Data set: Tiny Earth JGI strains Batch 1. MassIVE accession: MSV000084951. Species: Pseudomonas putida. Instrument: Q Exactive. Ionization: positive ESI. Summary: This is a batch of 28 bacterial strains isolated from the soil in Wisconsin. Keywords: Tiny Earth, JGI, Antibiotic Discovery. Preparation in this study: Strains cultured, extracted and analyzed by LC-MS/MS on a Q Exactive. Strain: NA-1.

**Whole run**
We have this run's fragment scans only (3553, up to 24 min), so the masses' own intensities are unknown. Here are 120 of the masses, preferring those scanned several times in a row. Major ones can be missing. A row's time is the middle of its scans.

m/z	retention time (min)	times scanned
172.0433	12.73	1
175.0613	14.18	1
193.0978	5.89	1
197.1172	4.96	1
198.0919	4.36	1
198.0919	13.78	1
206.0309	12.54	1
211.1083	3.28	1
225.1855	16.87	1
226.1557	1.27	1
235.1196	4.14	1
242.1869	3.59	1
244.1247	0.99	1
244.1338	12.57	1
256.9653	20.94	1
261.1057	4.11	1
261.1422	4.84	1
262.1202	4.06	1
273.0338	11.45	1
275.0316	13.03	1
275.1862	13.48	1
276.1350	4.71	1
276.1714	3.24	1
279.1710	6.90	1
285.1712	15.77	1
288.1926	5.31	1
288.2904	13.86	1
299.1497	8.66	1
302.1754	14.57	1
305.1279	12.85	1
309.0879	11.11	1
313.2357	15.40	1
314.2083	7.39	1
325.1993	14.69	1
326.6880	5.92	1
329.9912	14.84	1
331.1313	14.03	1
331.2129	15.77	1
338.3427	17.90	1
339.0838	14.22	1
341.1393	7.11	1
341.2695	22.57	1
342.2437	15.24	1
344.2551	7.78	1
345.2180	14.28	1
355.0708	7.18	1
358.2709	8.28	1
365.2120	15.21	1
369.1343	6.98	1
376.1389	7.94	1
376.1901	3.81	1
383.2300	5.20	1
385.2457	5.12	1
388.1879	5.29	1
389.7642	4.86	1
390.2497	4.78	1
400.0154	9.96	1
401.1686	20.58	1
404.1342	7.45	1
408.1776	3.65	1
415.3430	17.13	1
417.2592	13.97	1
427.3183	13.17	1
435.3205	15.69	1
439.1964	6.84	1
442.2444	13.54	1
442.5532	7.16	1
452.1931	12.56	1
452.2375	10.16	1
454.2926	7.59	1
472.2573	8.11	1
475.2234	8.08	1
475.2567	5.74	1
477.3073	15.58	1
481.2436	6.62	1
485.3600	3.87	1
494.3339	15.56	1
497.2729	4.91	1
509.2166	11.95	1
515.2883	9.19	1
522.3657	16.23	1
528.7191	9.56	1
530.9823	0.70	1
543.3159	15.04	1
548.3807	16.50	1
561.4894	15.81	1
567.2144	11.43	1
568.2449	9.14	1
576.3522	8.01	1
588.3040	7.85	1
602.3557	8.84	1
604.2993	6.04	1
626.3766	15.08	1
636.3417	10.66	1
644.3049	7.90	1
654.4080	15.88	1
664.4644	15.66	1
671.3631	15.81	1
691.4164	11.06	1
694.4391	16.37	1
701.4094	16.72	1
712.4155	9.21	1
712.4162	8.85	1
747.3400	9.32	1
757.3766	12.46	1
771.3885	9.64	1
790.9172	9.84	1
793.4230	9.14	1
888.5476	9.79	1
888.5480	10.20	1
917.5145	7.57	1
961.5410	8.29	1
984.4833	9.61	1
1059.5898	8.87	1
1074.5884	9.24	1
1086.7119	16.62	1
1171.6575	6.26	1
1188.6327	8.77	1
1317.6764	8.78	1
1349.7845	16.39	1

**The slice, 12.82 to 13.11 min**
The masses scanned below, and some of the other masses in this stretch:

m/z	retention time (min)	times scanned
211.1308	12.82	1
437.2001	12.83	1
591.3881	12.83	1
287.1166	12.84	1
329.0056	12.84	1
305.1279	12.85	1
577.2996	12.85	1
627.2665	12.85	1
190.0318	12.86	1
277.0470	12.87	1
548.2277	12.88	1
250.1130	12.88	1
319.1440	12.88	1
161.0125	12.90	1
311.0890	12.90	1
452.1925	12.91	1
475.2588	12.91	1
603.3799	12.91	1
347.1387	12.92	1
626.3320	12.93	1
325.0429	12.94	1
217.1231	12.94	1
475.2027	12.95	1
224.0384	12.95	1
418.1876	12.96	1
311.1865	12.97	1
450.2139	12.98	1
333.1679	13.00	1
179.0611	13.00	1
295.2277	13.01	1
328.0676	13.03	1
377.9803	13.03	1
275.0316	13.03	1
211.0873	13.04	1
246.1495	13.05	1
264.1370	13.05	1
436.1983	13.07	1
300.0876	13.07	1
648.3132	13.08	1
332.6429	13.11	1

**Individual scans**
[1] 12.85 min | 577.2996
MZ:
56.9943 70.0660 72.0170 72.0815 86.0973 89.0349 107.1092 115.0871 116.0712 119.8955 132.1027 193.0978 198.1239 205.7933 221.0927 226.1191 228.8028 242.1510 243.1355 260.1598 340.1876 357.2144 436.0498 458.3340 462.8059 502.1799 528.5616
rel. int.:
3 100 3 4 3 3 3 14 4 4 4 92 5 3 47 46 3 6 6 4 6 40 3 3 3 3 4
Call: Best ion formula, uncertain: C27H41N6O8+.
Peaks: 357.2144 = C16H29N4O5+; 340.1876 = C16H26N3O5+; 242.1510 = C11H20N3O3+; 226.1191 = C10H16N3O3+; 221.0927 = C11H13N2O3+; 198.1239 = C9H16N3O2+; 193.0978 = C10H13N2O2+; 115.0871 = C5H11N2O+; 72.0815 = C4H10N+; 70.0660 = C4H8N+

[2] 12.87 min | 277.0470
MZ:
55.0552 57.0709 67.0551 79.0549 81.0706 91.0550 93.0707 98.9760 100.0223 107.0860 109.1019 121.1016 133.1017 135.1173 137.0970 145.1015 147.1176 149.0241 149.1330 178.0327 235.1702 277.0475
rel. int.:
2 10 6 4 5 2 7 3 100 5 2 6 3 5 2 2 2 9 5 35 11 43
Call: Formula candidates: C13H13N2OS2+ 0.79. If right, neutral C13H12N2OS2, [M+H]+. Under C13H13N2OS2+: peaks explained: 178.0327 C9H8NOS+, 100.0223 C4H6NS+, 93.0707 C7H9+, 81.0706 C6H9+, 67.0551 C5H7+. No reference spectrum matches.

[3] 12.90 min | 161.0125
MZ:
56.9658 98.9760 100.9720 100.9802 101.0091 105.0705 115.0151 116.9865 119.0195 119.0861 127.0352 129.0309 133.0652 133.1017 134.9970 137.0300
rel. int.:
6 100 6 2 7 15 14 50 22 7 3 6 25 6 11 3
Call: Probably not a sample metabolite as such: magnesium adduct ion, MgC4H9O3S+.

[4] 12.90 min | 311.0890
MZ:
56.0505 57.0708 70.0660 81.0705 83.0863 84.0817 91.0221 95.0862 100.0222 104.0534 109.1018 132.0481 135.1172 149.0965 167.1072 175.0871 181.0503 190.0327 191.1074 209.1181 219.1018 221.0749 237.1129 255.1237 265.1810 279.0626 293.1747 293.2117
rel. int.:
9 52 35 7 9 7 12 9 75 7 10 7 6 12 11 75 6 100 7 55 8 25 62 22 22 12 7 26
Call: Precursor loses CH4O to 279.0626. Fragments with one fitting formula: 149.0965 C10H13O+, 109.1018 C8H13+, 95.0862 C7H11+, 83.0863 C6H11+, 81.0705 C6H9+. Formula candidates: C14H19N2O2S2+ 0.21. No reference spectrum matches.

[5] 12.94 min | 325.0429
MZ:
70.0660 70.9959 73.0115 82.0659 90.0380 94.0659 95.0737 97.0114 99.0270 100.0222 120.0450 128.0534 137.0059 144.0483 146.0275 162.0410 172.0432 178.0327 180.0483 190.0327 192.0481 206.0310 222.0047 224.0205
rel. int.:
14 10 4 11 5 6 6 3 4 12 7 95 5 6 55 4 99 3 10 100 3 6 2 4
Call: Fragments with one fitting formula: 94.0659 C6H8N+, 82.0659 C5H8N+. Formula candidates: C12H13N4O3S2+ 0.14. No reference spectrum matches.

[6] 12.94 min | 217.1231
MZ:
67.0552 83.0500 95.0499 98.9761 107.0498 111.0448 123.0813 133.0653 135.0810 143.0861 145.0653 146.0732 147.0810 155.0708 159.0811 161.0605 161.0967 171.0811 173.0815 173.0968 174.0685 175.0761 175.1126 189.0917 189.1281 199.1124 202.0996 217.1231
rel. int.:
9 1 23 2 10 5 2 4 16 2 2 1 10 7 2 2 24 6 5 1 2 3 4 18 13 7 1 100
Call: Composition C14H17O2+; not identified further.
Peaks: 217.1231 = precursor; 199.1124 = C14H15O+ loss of H2O; 189.1281 = C13H17O+ loss of CO; 189.0917 = C12H13O2+ loss of C2H4; 175.1126 = C12H15O+ loss of C2H2O; 175.0761 = C11H11O2+ loss of C3H6; 171.0811 = C12H11O+ loss of C2H6O; 161.0967 = C11H13O+ loss of C3H4O; 161.0605 = C10H9O2+ loss of C4H8; 159.0811 = C11H11O+ loss of C3H6O; 147.0810 = C10H11O+ loss of C4H6O; 145.0653 = C10H9O+ loss of C4H8O; 143.0861 = C11H11+ loss of C3H6O2; 135.0810 = C9H11O+ loss of C5H6O; 133.0653 = C9H9O+ loss of C5H8O; 123.0813 = C8H11O+ loss of C6H6O; 111.0448 = C6H7O2+; 107.0498 = C7H7O+; 95.0499 = C6H7O+; 83.0500 = C5H7O+; 67.0552 = C5H7+

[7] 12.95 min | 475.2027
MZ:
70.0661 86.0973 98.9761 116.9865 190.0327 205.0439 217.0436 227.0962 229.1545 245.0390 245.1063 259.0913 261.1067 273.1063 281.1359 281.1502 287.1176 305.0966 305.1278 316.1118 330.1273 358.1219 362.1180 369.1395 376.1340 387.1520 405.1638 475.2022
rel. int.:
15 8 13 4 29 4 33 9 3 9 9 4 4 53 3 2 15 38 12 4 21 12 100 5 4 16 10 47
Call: Fragments with one fitting formula: 86.0973 C5H12N+. Formula candidates: C23H31N4O5S+ 0.13. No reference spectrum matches.

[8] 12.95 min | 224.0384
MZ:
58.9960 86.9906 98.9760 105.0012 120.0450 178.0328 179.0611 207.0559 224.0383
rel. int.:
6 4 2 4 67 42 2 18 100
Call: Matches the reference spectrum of Dihydroaeruginoic acid. Formula C10H9NO3S, ion [M+H]+, structure O=C(O)C1CSC(c2ccccc2O)=N1. Class: Organic acids and derivatives > Carboxylic acids and derivatives.
Peaks: 224.0383 = precursor; 178.0328 = C9H8NOS+ loss of CH2O2; 120.0450 = C7H6NO+; 105.0012 = C3H5O2S+; 86.9906 = C3H3OS+; 58.9960 = C2H3S+

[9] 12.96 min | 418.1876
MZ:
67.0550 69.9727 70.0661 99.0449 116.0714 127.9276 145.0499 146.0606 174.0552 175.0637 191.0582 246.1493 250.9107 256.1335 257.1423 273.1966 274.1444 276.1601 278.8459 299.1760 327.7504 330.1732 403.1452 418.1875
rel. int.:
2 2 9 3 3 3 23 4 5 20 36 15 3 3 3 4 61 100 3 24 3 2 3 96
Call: Formula candidates: C22H28NO7+ 0.85. Under C22H28NO7+: fragments: 276.1601 C16H22NO3+, 274.1444 C16H20NO3+, 246.1493 C15H20NO2+, 174.0552 C10H8NO2+, 145.0499 C6H9O4+. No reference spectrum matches.

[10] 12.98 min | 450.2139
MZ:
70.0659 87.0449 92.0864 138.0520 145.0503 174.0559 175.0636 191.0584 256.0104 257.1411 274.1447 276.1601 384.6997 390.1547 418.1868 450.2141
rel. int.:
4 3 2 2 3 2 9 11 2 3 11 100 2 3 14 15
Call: Best ion formula, uncertain: C23H32NO8+.
Peaks: 450.2141 = precursor; 418.1868 = C22H28NO7+ loss of CH4O; 276.1601 = C16H22NO3+; 274.1447 = C16H20NO3+; 191.0584 = C10H9NO3+•

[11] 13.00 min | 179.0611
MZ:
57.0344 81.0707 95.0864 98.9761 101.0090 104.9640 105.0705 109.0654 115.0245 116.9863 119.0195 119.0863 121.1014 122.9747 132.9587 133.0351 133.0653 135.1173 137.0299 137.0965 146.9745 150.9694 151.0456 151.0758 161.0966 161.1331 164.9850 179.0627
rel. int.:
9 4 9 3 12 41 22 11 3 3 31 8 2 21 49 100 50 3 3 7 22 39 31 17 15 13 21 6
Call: Fragments with one fitting formula: 119.0863 C9H11+, 105.0705 C8H9+. Formula: undetermined. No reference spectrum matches.

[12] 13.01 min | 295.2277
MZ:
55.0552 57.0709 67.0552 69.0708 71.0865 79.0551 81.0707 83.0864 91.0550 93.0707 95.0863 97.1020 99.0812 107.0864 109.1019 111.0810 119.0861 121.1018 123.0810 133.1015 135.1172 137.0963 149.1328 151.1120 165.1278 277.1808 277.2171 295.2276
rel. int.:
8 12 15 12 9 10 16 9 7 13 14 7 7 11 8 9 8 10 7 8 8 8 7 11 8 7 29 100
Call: Composition C18H31O3+; not identified further.
Peaks: 295.2276 = precursor; 277.2171 = C18H29O2+ loss of H2O; 165.1278 = C11H17O+; 151.1120 = C10H15O+; 149.1328 = C11H17+; 137.0963 = C9H13O+; 135.1172 = C10H15+; 133.1015 = C10H13+; 123.0810 = C8H11O+; 121.1018 = C9H13+; 119.0861 = C9H11+; 111.0810 = C7H11O+; 109.1019 = C8H13+; 107.0864 = C8H11+; 99.0812 = C6H11O+; 97.1020 = C7H13+; 95.0863 = C7H11+; 93.0707 = C7H9+; 91.0550 = C7H7+; 83.0864 = C6H11+; 81.0707 = C6H9+; 79.0551 = C6H7+; 71.0865 = C5H11+; 69.0708 = C5H9+; 67.0552 = C5H7+; 57.0709 = C4H9+; 55.0552 = C4H7+

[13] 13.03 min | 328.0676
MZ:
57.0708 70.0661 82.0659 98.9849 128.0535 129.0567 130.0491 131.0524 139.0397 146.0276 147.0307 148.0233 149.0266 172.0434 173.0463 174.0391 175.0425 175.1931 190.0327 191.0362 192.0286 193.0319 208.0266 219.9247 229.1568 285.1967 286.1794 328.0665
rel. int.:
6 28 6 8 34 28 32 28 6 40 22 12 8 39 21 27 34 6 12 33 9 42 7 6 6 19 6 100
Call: Fragments with one fitting formula: 139.0397 C7H7O3+, 82.0659 C5H8N+. Formula: undetermined. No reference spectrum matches.

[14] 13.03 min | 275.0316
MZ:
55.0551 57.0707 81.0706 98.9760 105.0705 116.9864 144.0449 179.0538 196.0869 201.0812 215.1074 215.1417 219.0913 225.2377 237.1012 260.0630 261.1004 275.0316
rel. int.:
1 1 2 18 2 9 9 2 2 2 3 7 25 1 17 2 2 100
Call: Fragments with one fitting formula: 105.0705 C8H9+, 81.0706 C6H9+. Formula: undetermined. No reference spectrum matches.

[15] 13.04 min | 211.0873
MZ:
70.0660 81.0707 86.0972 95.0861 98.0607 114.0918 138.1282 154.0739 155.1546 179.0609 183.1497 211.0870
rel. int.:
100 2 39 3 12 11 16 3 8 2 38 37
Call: Best ion formula, uncertain: C13H11N2O+. This spectrum alone may not be enough to confirm it.

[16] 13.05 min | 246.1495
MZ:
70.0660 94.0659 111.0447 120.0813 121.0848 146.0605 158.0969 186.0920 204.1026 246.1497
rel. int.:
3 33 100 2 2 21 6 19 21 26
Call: Composition C15H20NO2+; not identified further.
Peaks: 246.1497 = precursor; 204.1026 = C12H14NO2+ loss of C3H6; 186.0920 = C12H12NO+ loss of C3H8O; 158.0969 = C11H12N+ loss of C4H8O2; 146.0605 = C9H8NO+; 111.0447 = C6H7O2+; 94.0659 = C6H8N+

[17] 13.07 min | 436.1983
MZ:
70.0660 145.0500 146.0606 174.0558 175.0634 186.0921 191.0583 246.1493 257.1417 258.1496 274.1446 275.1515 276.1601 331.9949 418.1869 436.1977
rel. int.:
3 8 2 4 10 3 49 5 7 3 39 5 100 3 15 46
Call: Best ion formula, uncertain: C22H30NO8+.
Peaks: 436.1977 = precursor; 418.1869 = C22H28NO7+ loss of H2O; 276.1601 = C16H22NO3+; 274.1446 = C16H20NO3+; 246.1493 = C15H20NO2+; 191.0583 = C10H9NO3+•; 175.0634 = C10H9NO2+•; 174.0558 = C10H8NO2+; 145.0500 = C6H9O4+

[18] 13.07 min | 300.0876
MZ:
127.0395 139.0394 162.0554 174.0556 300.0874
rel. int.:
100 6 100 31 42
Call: Formula only (level 4): C16H13NO5, [M+H]+.
Peaks: 300.0874 = precursor; 174.0556 = C10H8NO2+; 162.0554 = C9H8NO2+; 139.0394 = C7H7O3+; 127.0395 = C6H7O3+

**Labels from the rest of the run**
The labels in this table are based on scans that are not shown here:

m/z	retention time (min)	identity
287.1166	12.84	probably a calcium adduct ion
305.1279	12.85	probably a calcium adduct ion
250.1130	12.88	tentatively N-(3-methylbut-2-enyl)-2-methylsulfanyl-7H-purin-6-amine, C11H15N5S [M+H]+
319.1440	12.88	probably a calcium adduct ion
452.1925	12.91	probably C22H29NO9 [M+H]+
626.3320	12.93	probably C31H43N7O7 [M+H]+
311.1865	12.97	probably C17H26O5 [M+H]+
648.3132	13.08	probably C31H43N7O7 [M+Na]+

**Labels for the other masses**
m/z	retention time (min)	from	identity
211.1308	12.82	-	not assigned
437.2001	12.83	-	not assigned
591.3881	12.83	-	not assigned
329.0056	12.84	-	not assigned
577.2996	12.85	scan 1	tentatively C27H41N6O8+
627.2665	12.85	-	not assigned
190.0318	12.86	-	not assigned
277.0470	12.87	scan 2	not assigned
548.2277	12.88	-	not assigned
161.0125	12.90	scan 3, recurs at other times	probably a magnesium adduct ion (perhaps background, or a peak's tail)
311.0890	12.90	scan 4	not assigned
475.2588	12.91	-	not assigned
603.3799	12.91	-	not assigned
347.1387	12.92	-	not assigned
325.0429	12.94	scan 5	not assigned
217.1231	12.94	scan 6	C14H17O2+
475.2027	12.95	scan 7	not assigned
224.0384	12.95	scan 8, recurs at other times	putatively Dihydroaeruginoic acid, C10H9NO3S [M+H]+ (perhaps background, or a peak's tail)
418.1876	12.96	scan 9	not assigned
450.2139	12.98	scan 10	tentatively C23H32NO8+
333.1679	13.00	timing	probably [M+Na]+ of the molecule that gives 311.1865 (C17H26O5)
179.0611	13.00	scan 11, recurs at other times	not assigned (perhaps background, or a peak's tail)
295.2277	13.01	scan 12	C18H31O3+
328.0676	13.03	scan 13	not assigned
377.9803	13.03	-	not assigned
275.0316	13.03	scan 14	not assigned
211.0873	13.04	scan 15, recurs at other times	tentatively C13H11N2O+ (perhaps background, or a peak's tail)
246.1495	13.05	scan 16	C15H20NO2+
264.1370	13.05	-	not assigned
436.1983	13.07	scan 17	tentatively C22H30NO8+
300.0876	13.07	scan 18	probably C16H13NO5 [M+H]+
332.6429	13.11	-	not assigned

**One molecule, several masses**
- At 12.97 min, 2 masses probably come from one molecule, C17H26O5: 311.1865 [M+H]+ and 333.1679 [M+Na]+.